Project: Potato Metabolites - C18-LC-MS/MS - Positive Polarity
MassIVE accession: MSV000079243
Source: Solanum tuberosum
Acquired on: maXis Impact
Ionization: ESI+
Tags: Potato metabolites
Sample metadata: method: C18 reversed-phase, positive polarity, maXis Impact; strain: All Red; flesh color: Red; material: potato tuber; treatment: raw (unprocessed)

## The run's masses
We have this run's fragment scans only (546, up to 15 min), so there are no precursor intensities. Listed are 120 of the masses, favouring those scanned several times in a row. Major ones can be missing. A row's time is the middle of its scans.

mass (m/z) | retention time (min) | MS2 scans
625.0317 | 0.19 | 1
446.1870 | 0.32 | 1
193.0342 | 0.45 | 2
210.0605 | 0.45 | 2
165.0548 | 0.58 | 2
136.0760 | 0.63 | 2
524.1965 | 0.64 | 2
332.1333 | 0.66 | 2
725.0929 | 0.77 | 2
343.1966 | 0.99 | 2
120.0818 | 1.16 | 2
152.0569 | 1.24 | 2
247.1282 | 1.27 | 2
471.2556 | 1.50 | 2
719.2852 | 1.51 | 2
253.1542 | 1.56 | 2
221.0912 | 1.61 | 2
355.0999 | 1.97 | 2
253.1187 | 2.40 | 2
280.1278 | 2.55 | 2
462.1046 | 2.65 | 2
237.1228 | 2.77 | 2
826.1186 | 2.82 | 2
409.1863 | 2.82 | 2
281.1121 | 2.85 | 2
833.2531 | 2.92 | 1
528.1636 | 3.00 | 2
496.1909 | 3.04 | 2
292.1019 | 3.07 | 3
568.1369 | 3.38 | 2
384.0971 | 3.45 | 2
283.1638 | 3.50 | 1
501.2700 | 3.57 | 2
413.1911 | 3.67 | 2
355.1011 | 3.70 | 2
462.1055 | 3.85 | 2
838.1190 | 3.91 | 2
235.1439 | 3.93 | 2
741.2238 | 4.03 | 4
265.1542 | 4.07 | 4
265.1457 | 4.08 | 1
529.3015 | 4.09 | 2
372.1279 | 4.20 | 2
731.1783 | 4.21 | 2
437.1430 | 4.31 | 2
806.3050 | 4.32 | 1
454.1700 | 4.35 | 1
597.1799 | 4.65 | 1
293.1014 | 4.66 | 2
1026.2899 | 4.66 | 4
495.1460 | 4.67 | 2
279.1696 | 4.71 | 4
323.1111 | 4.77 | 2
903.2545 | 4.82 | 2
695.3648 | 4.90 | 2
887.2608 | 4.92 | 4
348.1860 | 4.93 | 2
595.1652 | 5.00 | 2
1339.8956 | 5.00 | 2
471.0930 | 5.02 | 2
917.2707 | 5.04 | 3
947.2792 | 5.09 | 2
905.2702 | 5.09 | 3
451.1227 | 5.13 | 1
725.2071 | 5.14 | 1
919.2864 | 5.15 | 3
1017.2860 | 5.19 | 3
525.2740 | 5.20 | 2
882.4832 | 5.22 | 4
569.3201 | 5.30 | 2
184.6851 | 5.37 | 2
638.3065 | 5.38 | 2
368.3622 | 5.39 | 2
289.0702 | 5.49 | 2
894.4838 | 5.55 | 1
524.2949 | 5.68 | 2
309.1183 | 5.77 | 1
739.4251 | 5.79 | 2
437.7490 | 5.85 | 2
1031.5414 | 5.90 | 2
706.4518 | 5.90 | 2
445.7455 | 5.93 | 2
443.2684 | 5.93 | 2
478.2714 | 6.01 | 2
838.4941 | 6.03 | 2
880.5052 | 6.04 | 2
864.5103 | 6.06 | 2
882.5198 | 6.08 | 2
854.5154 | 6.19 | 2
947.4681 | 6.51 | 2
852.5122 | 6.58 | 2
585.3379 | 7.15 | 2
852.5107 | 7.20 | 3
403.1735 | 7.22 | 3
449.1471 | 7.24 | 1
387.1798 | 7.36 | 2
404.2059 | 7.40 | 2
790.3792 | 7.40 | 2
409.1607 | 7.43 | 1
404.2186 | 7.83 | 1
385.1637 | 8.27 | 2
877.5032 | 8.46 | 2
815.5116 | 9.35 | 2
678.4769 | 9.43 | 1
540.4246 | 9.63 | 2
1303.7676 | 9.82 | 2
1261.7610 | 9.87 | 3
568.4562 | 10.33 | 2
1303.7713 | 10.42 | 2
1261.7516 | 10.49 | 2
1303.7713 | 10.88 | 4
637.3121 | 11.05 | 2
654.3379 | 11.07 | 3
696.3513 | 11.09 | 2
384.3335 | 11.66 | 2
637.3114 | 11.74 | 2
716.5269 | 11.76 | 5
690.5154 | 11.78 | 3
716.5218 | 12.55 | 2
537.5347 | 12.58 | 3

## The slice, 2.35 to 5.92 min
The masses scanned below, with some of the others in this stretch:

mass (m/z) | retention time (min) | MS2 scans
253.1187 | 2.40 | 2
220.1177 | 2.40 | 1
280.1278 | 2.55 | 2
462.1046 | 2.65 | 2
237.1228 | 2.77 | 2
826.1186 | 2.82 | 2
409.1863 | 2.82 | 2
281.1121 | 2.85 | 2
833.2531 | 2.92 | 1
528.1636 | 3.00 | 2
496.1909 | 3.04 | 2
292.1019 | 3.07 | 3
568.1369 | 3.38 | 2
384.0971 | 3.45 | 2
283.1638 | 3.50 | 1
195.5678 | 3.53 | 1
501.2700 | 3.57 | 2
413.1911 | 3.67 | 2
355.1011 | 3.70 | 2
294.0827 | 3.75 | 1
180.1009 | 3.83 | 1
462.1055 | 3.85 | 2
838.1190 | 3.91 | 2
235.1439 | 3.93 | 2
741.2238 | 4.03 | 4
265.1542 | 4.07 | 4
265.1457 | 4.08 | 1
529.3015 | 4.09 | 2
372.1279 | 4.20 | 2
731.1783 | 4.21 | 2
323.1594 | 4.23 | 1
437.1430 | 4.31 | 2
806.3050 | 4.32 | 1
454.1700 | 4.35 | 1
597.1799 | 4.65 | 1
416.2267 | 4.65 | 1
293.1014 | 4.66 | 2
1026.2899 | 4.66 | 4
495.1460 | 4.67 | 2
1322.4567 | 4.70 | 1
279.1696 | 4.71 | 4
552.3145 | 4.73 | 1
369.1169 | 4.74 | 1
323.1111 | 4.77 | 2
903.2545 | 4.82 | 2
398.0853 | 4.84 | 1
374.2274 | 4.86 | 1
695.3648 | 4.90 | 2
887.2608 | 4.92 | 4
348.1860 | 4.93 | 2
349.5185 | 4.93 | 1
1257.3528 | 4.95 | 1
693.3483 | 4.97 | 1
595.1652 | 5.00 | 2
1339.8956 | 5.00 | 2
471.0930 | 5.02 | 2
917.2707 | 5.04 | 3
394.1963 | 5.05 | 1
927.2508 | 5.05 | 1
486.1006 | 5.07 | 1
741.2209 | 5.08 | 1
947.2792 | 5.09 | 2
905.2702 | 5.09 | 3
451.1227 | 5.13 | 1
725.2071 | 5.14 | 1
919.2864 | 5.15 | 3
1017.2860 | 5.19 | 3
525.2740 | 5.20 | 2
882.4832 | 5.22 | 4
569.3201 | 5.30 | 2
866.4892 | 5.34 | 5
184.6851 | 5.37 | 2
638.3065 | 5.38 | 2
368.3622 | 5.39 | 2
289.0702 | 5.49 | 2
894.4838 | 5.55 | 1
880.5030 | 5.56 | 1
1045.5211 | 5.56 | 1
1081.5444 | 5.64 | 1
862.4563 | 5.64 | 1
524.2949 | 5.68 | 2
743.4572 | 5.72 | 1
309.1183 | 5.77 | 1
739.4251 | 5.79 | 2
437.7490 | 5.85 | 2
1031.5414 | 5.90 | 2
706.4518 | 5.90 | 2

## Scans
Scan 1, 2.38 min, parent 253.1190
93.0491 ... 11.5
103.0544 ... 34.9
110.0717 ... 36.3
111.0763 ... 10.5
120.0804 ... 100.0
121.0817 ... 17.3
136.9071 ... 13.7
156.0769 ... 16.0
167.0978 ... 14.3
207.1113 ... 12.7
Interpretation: C12H17N2O4+; most likely C12H16N2O4 as [M+H]+. No structure assigned. This scan alone may not settle the call. Estimated probability 0.81.
Peak assignments: 103.0544 C8H7+; 120.0804 C8H10N+; 207.1113 C11H15N2O2+ (loss of CH2O2)

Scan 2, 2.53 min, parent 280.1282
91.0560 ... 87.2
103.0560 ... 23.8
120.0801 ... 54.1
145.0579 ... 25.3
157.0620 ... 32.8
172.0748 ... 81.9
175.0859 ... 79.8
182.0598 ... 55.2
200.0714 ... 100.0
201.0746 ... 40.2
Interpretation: [M+H]+ of C13H17N3O4; probably asparaginyl-phenylalanine, NC(=O)CC(N)C(=O)NC(Cc1ccccc1)C(=O)O or a near isomer.

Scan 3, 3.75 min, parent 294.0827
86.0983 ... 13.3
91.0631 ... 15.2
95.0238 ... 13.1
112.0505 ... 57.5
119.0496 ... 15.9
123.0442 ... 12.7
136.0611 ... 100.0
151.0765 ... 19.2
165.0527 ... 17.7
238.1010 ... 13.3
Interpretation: Small ions: 95.0238 C4H3N2O+. Tentative formulas, best first: C11H12N5O5+ 0.24. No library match.

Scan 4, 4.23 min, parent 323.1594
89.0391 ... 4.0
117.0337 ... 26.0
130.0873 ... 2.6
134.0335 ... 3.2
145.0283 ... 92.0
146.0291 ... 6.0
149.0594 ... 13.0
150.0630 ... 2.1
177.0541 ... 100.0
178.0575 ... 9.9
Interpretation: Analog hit: N-(4-acetamidobutyl)-3-(4-hydroxy-3-methoxyphenyl)prop-2-enamide | COc1cc(C=CC(=O)NCCCCNC(C)=O)ccc1O | [M+H]+ | delta +15.9949 | +O. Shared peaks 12, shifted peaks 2. Formula C16H22N2O5, [M+H]+. Most simply an extra oxygen (hydroxylated or oxidized form), position undetermined.
Peak assignments: 89.0391 C7H5+; 117.0337 C8H5O+; 145.0283 C9H5O2+; 149.0594 C9H9O2+; 177.0541 C10H9O3+

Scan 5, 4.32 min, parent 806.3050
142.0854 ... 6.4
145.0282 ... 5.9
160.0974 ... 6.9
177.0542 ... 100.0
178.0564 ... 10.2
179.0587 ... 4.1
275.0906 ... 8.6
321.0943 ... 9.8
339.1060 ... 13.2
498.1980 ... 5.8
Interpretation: Ion formula probably C35H52NO20+. Estimated probability 0.77.
Peak assignments: 142.0854 C7H12NO2+; 145.0282 C9H5O2+; 160.0974 C7H14NO3+; 177.0542 C10H9O3+; 275.0906 C15H15O5+; 339.1060 C16H19O8+; 498.1980 C23H32NO11+

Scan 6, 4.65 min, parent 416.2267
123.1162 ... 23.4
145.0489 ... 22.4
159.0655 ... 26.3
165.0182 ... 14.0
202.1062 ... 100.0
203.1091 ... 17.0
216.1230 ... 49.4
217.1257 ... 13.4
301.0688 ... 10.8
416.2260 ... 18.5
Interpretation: C20H34NO8+; most likely C20H33NO8 as [M+H]+. No structure assigned. This scan alone may not settle the call. Estimated probability 0.76.
Peak assignments: 123.1162 C9H15+; 145.0489 C6H9O4+; 159.0655 C7H11O4+; 165.0182 C8H5O4+; 202.1062 C9H16NO4+; 216.1230 C10H18NO4+; 416.2260 C20H34NO8+ precursor
Candidates for C20H33NO8 [M+H]+, with the chance of each: 0.13 COC(=O)CCC(=O)OC1CC(C)(C)N(CCOC(=O)CCC(=O)O)C(C)(C)C1 (in silico); 0.87 none of these

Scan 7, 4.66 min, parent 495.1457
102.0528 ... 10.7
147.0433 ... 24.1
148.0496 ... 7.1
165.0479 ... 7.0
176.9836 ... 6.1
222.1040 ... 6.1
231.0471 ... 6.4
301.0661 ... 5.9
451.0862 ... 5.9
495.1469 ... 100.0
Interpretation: Ion formula probably C21H28NaO12+.

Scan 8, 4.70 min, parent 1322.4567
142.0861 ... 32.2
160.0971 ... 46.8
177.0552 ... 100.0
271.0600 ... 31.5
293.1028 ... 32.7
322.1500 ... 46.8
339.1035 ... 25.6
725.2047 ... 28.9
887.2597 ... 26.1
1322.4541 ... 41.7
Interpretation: Small ions: 160.0971 C7H14NO3+. Formula: undetermined. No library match.

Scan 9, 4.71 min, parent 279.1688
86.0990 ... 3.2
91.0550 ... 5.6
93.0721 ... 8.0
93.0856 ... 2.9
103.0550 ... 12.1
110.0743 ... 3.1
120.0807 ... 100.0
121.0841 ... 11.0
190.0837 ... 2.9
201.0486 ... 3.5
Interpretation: C15H23N2O3+; most likely C15H22N2O3 as [M+H]+. No structure assigned. Estimated probability 0.80. Likely class: Carboxylic acids and derivatives. This scan alone may not settle the call.
Peak assignments: 91.0550 C7H7+; 103.0550 C8H7+; 120.0807 C8H10N+
Candidates for C15H22N2O3 [M+H]+, with the chance of each: 0.04 H-Phe-Leu-OH, CC(C)CC(NC(=O)C(N)Cc1ccccc1)C(=O)O; 0.03 H-Ile-Phe, CCC(C)C(N)C(=O)NC(Cc1ccccc1)C(=O)O; 0.03 H-Leu-Phe-OH, CC(C)CC(N)C(=O)NC(Cc1ccccc1)C(=O)O; 0.90 none of these

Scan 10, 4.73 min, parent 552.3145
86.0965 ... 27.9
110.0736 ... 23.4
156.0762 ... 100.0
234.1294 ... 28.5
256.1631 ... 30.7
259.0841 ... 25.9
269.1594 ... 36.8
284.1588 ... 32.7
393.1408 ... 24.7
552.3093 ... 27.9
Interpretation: C25H42N7O7+; most likely C25H41N7O7 as [M+H]+. No structure assigned. Estimated probability 0.89. Likely class: Polypeptides. This scan alone may not settle the call.
Peak assignments: 86.0965 C5H12N+; 156.0762 C6H10N3O2+; 256.1631 C10H20N6O2+•; 393.1408 C17H21N4O7+; 552.3093 C25H42N7O7+ precursor

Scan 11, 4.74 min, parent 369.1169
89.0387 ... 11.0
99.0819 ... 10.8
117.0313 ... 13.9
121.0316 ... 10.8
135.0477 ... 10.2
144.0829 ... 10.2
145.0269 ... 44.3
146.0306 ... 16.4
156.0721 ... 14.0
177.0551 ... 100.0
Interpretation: Tentatively 3-O-Feruloylquinic acid, COc1cc(C=CC(=O)OC2CC(O)(C(=O)O)CC(O)C2O)ccc1O or a related isomer (C17H20O9, [M+H]+).

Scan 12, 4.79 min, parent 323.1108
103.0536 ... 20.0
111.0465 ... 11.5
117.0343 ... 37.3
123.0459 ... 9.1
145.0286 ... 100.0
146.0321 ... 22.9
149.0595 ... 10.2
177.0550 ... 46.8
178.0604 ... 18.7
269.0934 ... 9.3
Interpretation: C16H19O7+; most likely C16H18O7 as [M+H]+. No structure assigned. Estimated probability 0.79. Likely class: Cinnamic acids and derivatives.
Peak assignments: 103.0536 C8H7+; 145.0286 C9H5O2+; 149.0595 C9H9O2+; 177.0550 C10H9O3+

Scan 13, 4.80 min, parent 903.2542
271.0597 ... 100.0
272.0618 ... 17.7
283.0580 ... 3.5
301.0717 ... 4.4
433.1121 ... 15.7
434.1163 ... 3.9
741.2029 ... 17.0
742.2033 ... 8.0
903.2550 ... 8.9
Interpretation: C42H47O22+; most likely C42H47O22 as [M]+. No structure assigned. Estimated probability 0.92. Likely class: Flavonoids.
Peak assignments: 271.0597 C15H11O5+; 301.0717 C16H13O6+; 433.1121 C21H21O10+; 741.2029 C36H37O17+; 903.2550 C42H47O22+ precursor
Candidates, with the chance of each: 0.05 O=C(C=Cc1ccc(O)cc1)OCC1OC(Oc2cc3c(OC4OC(CO)C(O)C(O)C4O)cc(=O)cc-3oc2-c2ccc(O)cc2)C(OC2OC(CO)C(O)C(O)C2O)C(O)C1O as [M+H]+; 0.05 O=C(C=Cc1ccc(O)cc1)OCC1OC(OC2C(Oc3cc4c(OC5OC(CO)C(O)C(O)C5O)cc(O)cc4[o+]c3-c3ccc(O)cc3)OC(CO)C(O)C2O)C(O)C(O)C1O as [M]+; 0.90 none of these

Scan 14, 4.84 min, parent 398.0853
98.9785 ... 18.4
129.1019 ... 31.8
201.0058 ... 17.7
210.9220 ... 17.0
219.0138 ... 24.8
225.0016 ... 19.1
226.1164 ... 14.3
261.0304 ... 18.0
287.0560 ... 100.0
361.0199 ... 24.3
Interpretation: Formula: undetermined. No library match.

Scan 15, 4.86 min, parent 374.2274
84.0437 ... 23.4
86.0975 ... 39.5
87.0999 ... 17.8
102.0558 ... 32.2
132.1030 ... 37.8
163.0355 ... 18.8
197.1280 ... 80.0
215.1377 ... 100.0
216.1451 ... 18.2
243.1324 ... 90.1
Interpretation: Ion formula probably C17H32N3O6+. Estimated probability 0.79.
Peak assignments: 84.0437 C4H6NO+; 163.0355 C4H7N2O5+; 197.1280 C10H17N2O2+; 215.1377 C10H19N2O3+; 243.1324 C11H19N2O4+
Candidates for C17H31N3O6 [M+H]+, with the chance of each: 0.07 Glu-Ile-Leu, CCC(C)C(NC(=O)C(N)CCC(=O)O)C(=O)NC(CC(C)C)C(=O)O; 0.06 Leu-Glu-Leu, CC(C)CC(N)C(=O)NC(CCC(=O)O)C(=O)NC(CC(C)C)C(=O)O; 0.05 Glu-Leu-Ile, CCC(C)C(NC(=O)C(CC(C)C)NC(=O)C(N)CCC(=O)O)C(=O)O; 0.05 Leu-Glu-Ile, CCC(C)C(NC(=O)C(CCC(=O)O)NC(=O)C(N)CC(C)C)C(=O)O; 0.77 none of these

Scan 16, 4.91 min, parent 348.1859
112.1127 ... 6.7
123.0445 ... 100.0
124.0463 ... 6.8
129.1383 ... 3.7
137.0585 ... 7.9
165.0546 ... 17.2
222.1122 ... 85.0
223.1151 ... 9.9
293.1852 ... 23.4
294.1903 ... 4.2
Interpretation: Small ions: 123.0445 C7H7O2+, 112.1127 C7H14N+. Formula: undetermined. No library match.

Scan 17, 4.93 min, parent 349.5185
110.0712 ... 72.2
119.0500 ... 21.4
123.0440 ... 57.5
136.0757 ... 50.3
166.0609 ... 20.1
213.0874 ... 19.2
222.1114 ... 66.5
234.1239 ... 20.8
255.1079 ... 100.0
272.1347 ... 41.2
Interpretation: Small ions: 136.0757 C8H10NO+, 123.0440 C7H7O2+. Formula: undetermined. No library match.

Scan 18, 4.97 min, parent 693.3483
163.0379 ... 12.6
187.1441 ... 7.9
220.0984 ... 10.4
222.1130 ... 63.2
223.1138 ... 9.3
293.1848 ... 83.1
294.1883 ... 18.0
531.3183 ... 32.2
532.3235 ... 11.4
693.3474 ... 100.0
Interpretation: [M+H]+ of C37H48N4O9, probably O=C(C=Cc1ccc(O)c(O)c1)NCCCN(CCCCNCCCNC(=O)CCc1ccc(O)c(O)c1)C(=O)CCc1ccc(O)c(O)c1. Estimated probability 0.72. Likely class: Phenols.
Peak assignments: 163.0379 C9H7O3+ caffeoyl acylium; 187.1441 C9H19N2O2+; 220.0984 C15H12N2+•; 222.1130 C12H16NO3+; 293.1848 C16H25N2O3+ (piece *CCCCNCCCNC(=O)CCc1ccc(O)c(O)c1); 693.3474 C37H49N4O9+ precursor
Candidates for C37H48N4O9 [M+H]+, with the chance of each: 0.72 O=C(C=Cc1ccc(O)c(O)c1)NCCCN(CCCCNCCCNC(=O)CCc1ccc(O)c(O)c1)C(=O)CCc1ccc(O)c(O)c1; 0.28 none of these

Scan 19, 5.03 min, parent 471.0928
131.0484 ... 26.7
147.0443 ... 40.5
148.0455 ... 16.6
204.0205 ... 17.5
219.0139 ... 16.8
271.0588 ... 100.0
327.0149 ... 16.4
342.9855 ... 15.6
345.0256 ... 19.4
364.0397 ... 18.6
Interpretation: Formula: undetermined. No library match.

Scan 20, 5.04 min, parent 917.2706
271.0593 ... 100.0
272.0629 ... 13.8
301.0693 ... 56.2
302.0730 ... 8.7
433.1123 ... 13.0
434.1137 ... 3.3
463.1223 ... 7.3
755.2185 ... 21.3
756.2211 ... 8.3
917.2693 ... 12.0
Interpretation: Ion formula probably C43H49O22+. Estimated probability 0.86. Likely class: Flavonoids.
Peak assignments: 271.0593 C15H11O5+; 301.0693 C16H13O6+; 433.1123 C21H21O10+; 463.1223 C22H23O11+; 755.2185 C37H39O17+; 917.2693 C43H49O22+ precursor

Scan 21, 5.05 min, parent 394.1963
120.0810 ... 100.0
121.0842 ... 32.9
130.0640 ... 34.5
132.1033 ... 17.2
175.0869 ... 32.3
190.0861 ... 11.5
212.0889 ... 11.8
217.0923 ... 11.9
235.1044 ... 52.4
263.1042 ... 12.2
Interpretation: C19H28N3O6+; most likely C19H27N3O6 as [M+H]+. No structure assigned. Estimated probability 0.82.
Peak assignments: 120.0810 C8H10N+; 130.0640 C9H8N+; 175.0869 C10H11N2O+; 190.0861 C11H12NO2+; 263.1042 C16H13N3O+•
Candidates for C19H27N3O6 [M+H]+, with the chance of each: 0.15 Asp-Phe-Ile, CCC(C)C(NC(=O)C(Cc1ccccc1)NC(=O)C(N)CC(=O)O)C(=O)O; 0.11 Phe-Asp-Ile, CCC(C)C(NC(=O)C(CC(=O)O)NC(=O)C(N)Cc1ccccc1)C(=O)O; 0.07 Phe-Asp-Leu, CC(C)CC(NC(=O)C(CC(=O)O)NC(=O)C(N)Cc1ccccc1)C(=O)O; 0.67 none of these

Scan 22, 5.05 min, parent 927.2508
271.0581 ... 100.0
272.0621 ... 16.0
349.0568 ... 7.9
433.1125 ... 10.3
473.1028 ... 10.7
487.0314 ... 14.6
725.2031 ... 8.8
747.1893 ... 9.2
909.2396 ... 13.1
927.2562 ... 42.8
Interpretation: Ion formula probably C42H48NaO22+. This ion alone may not settle the call. Estimated probability 0.73.
Peak assignments: 349.0568 C16H13O9+; 433.1125 C21H21O10+; 747.1893 C36H36NaO16+; 909.2396 C42H46NaO21+ (loss of H2O); 927.2562 C42H48NaO22+ precursor

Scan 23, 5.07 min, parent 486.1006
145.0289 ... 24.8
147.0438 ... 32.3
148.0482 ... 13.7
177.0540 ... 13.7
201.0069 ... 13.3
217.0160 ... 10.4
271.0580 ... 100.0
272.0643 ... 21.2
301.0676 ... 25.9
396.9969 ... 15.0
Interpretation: Formula: undetermined. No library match.

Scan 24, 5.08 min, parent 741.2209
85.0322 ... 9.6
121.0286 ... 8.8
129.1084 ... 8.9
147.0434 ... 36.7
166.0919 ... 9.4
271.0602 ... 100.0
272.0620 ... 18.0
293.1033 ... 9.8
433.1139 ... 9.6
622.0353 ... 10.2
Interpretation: C33H41O19+; most likely C33H40O19 as [M+H]+. No structure assigned. Estimated probability 0.71. Likely class: Flavonoids.
Peak assignments: 121.0286 C7H5O2+; 147.0434 C9H7O2+; 271.0602 C15H11O5+; 433.1139 C21H21O10+

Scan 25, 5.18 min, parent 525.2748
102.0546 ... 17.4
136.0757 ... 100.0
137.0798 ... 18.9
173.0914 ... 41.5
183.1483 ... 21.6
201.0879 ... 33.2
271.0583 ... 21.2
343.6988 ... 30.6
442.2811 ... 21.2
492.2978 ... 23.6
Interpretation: Small ions: 173.0914 C7H13N2O3+, 136.0757 C8H10NO+, 102.0546 C4H8NO2+. Formula: undetermined. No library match.

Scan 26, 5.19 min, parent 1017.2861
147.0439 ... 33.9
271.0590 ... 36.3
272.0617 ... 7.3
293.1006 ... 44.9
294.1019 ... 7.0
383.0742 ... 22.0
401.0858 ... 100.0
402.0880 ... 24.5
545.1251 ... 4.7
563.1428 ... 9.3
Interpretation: Ion formula probably C47H53O25+. Estimated probability 0.66.
Peak assignments: 147.0439 C9H7O2+; 271.0590 C15H11O5+; 293.1006 C15H17O6+; 383.0742 C20H15O8+; 401.0858 C20H17O9+; 563.1428 C19H31O19+

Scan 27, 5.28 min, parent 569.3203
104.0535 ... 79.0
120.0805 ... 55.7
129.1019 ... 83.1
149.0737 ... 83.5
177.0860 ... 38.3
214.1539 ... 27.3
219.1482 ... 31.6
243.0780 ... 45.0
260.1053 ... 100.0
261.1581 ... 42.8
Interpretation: Small ions: 120.0805 C8H10N+. Formula: undetermined. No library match.

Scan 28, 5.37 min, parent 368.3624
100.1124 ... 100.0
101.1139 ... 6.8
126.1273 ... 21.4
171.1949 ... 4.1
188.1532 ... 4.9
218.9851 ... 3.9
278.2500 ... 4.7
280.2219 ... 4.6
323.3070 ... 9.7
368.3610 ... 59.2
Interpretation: Small ions: 126.1273 C8H16N+, 100.1124 C6H14N+. Tentative formulas, best first: C22H46N3O+ 0.09. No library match.

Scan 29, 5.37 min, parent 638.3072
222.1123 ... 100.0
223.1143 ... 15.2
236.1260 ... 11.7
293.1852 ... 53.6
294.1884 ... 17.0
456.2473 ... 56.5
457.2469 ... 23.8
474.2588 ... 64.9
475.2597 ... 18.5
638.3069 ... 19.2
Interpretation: Tentatively O=C(CCc1ccc(O)c(O)c1)NCCCCN(CCCNC(=O)CCc1ccc(O)c(O)c1)C(=O)CCc1ccc(O)c(O)c1 (C34H43N3O9, [M+H]+). Estimated probability 0.58. Likely class: Phenols.
Peak assignments: 222.1123 C12H16NO3+; 293.1852 C16H25N2O3+; 456.2473 C25H34N3O5+; 457.2469 C29H33N2O3+; 474.2588 C25H36N3O6+; 638.3069 C34H44N3O9+ precursor
Candidates for C34H43N3O9 [M+H]+, with the chance of each: 0.58 O=C(CCc1ccc(O)c(O)c1)NCCCCN(CCCNC(=O)CCc1ccc(O)c(O)c1)C(=O)CCc1ccc(O)c(O)c1; 0.42 none of these

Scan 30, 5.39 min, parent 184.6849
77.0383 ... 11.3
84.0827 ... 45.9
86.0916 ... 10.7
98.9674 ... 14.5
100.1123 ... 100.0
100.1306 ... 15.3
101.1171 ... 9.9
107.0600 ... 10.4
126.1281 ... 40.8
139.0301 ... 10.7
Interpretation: Formula: undetermined. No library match.

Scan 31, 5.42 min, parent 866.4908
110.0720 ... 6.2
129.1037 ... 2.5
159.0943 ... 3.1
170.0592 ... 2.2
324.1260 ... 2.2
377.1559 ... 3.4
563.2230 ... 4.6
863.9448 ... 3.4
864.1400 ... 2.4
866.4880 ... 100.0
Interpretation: Formula: undetermined. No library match.

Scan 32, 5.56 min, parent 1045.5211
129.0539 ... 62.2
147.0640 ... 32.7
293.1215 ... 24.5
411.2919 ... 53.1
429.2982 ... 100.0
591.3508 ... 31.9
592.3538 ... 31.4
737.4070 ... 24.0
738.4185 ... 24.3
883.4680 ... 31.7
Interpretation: C51H81O22+; most likely C51H80O22 as [M+H]+. No structure assigned. Estimated probability 0.74. Likely class: Steroids and steroid derivatives.
Peak assignments: 129.0539 C6H9O3+; 147.0640 C6H11O4+; 293.1215 C12H21O8+; 429.2982 C27H41O4+; 591.3508 C33H51O9+; 737.4070 C39H61O13+; 883.4680 C45H71O17+

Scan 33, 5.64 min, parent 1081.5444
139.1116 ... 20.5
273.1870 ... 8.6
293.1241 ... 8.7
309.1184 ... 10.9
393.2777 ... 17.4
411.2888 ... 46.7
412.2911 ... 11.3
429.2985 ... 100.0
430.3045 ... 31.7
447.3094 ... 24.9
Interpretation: C51H85O24+; most likely C51H84O24 as [M+H]+. No structure assigned. Estimated probability 0.75. Likely class: Steroids and steroid derivatives.
Peak assignments: 139.1116 C9H15O+; 293.1241 C12H21O8+; 309.1184 C12H21O9+; 393.2777 C27H37O2+; 411.2888 C27H39O3+; 429.2985 C27H41O4+; 447.3094 C27H43O5+
Candidates for C51H84O24 [M+H]+, with the chance of each: 0.28 CC(CCC(=O)C(C)C1C(=O)CC2C3CC(O)C4(O)CC(OC5OC(CO)C(OC6OC(C)C(O)C(O)C6O)C(O)C5OC5OC(C)C(O)C(O)C5O)CCC4(C)C3CCC21C)COC1OC(CO)C(O)C(O)C1O; 0.72 none of these

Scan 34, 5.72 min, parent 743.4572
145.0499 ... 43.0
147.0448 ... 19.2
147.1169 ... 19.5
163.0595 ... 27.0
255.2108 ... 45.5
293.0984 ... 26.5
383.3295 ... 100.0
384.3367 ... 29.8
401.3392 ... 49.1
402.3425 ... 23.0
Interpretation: Small ions: 147.1169 C11H15+. Formula: undetermined. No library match.

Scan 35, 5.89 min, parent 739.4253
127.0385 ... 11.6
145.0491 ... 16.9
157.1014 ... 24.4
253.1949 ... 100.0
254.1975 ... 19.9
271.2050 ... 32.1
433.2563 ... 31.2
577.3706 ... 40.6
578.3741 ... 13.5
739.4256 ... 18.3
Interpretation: Tentatively CC(CCC1(O)OC2CC3C4CC=C5CC(OC6OC(CO)C(O)C(O)C6O)CCC5(C)C4CCC3(C)C2C1C)COC1OC(CO)C(O)C(O)C1O or a related isomer (C39H64O14, [M+H-H2O]+). Estimated probability 0.51. Likely class: Steroids and steroid derivatives.
Peak assignments: 127.0385 C6H7O3+; 145.0491 C6H9O4+; 157.1014 C12H13+; 253.1949 C19H25+; 271.2050 C19H27O+; 433.2563 C25H37O6+; 577.3706 C33H53O8+; 739.4256 C39H63O13+ precursor
Candidates, with the chance of each: 0.13 CC(CCC1(O)OC2CC3C4CC=C5CC(OC6OC(CO)C(O)C(O)C6O)CCC5(C)C4CCC3(C)C2C1C)COC1OC(CO)C(O)C(O)C1O as [M+H-H2O]+; 0.13 Funkioside C, CC1CCC2(OC1)OC1CC3C4CC=C5CC(OC6OC(CO)C(OC7OC(CO)C(O)C(O)C7O)C(O)C6O)CCC5(C)C4CCC3(C)C1C2C as [M+H]+; 0.07 Melongoside F, CC1CCC2(OC1)OC1CC3C4CC=C5CC(OC6OC(CO)C(O)C(O)C6OC6OC(CO)C(O)C(O)C6O)CCC5(C)C4CCC3(C)C1C2C as [M+H]+; 0.04 CC1CCC2(OC1)OC1CC3C4CC=C5CC(OC6OC(CO)C(O)C(OC7OC(CO)C(O)C(O)C7O)C6O)CCC5(C)C4CCC3(C)C1C2C as [M+H]+; 0.63 none of these

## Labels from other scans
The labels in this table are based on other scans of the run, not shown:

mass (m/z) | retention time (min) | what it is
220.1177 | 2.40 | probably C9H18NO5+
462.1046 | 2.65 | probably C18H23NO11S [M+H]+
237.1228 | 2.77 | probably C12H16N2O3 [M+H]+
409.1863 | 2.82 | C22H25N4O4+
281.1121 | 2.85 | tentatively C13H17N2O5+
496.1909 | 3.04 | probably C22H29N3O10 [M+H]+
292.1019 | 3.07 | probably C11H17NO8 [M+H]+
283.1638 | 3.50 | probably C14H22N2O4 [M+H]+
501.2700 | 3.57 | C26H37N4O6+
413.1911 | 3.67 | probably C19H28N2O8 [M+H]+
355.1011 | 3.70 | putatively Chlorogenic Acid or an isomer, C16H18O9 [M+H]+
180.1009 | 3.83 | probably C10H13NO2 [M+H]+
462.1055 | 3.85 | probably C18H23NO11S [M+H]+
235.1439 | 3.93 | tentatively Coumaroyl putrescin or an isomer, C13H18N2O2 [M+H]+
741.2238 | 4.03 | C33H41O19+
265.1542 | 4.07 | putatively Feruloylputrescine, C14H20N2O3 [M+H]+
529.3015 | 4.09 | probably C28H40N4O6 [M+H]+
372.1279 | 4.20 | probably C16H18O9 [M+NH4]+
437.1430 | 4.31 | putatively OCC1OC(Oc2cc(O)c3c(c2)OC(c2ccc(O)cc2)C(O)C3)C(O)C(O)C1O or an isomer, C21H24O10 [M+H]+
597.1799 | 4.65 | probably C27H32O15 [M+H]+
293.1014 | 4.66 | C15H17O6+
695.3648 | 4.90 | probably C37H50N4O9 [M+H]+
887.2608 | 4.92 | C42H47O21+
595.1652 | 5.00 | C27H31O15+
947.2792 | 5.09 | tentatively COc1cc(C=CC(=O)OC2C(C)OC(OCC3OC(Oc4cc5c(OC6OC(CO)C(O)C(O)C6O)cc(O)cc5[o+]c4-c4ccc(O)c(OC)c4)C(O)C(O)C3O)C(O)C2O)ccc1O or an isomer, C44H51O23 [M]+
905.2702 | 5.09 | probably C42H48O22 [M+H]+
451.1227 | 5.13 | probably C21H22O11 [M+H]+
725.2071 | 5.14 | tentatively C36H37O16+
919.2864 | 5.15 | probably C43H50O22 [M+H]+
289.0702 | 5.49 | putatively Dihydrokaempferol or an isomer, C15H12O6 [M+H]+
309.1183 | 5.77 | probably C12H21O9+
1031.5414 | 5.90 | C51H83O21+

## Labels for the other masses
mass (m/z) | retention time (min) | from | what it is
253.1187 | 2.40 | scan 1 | probably C12H16N2O4 [M+H]+
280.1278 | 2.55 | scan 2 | likely asparaginyl-phenylalanine or an isomer, C13H17N3O4 [M+H]+
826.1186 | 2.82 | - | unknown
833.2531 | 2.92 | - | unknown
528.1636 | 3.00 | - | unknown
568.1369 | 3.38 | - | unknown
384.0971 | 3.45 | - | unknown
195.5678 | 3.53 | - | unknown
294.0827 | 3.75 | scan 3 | unknown
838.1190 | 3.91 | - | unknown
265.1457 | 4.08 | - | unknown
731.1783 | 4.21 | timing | probably [2M+Na]+ of the molecule that gives 372.1279 (C16H18O9)
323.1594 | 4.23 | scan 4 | probably C16H22N2O5 [M+H]+
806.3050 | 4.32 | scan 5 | tentatively C35H52NO20+
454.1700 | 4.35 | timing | probably [M+NH4]+ of the molecule that gives 437.1430 (C21H24O10)
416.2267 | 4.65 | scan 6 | probably C20H33NO8 [M+H]+
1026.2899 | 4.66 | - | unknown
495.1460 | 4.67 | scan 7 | tentatively C21H28NaO12+
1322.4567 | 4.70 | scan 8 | unknown
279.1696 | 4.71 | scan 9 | probably C15H22N2O3 [M+H]+
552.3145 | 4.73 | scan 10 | probably C25H41N7O7 [M+H]+
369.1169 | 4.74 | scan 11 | tentatively 3-O-Feruloylquinic acid or an isomer, C17H20O9 [M+H]+
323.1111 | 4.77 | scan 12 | probably C16H18O7 [M+H]+
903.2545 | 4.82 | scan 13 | probably C42H47O22 [M]+
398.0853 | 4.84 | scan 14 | unknown
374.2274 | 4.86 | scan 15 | tentatively C17H32N3O6+
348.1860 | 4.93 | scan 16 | unknown
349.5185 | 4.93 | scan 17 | unknown
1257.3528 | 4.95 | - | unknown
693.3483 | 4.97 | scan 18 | likely O=C(C=Cc1ccc(O)c(O)c1)NCCCN(CCCCNCCCNC(=O)CCc1ccc(O)c(O)c1)C(=O)CCc1ccc(O)c(O)c1, C37H48N4O9 [M+H]+
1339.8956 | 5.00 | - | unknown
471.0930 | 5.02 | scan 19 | unknown
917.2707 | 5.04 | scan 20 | tentatively C43H49O22+
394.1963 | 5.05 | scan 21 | probably C19H27N3O6 [M+H]+
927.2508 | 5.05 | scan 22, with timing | probably [M+Na]+ of the molecule that gives 905.2702 (C42H48O22)
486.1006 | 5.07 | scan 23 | unknown
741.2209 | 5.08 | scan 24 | probably C33H40O19 [M+H]+
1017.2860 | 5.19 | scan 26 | tentatively C47H53O25+
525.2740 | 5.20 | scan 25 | unknown
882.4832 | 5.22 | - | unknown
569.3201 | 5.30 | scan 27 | unknown
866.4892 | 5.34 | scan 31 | unknown
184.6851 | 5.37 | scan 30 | unknown
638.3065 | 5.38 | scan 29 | tentatively O=C(CCc1ccc(O)c(O)c1)NCCCCN(CCCNC(=O)CCc1ccc(O)c(O)c1)C(=O)CCc1ccc(O)c(O)c1, C34H43N3O9 [M+H]+
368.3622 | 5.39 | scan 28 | unknown
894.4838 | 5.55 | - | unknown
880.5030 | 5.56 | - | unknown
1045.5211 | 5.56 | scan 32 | probably C51H80O22 [M+H]+
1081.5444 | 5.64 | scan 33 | probably C51H84O24 [M+H]+
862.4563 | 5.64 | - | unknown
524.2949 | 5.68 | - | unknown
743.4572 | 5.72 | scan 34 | unknown
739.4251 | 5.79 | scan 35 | tentatively CC(CCC1(O)OC2CC3C4CC=C5CC(OC6OC(CO)C(O)C(O)C6O)CCC5(C)C4CCC3(C)C2C1C)COC1OC(CO)C(O)C(O)C1O or an isomer, C39H64O14 [M+H-H2O]+
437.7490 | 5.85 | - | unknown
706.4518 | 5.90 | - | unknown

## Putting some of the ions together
- At 4.20 min, 2 masses probably come from one molecule, C16H18O9: 372.1279 [M+NH4]+ and 731.1783 [2M+Na]+.
- At 4.31 min, 2 masses probably come from one molecule, putatively OCC1OC(Oc2cc(O)c3c(c2)OC(c2ccc(O)cc2)C(O)C3)C(O)C(O)C1O or an isomer (C21H24O10): 437.1430 [M+H]+ and 454.1700 [M+NH4]+.
- At 5.09 min, 2 masses probably come from one molecule, C42H48O22: 905.2702 [M+H]+ and 927.2508 [M+Na]+.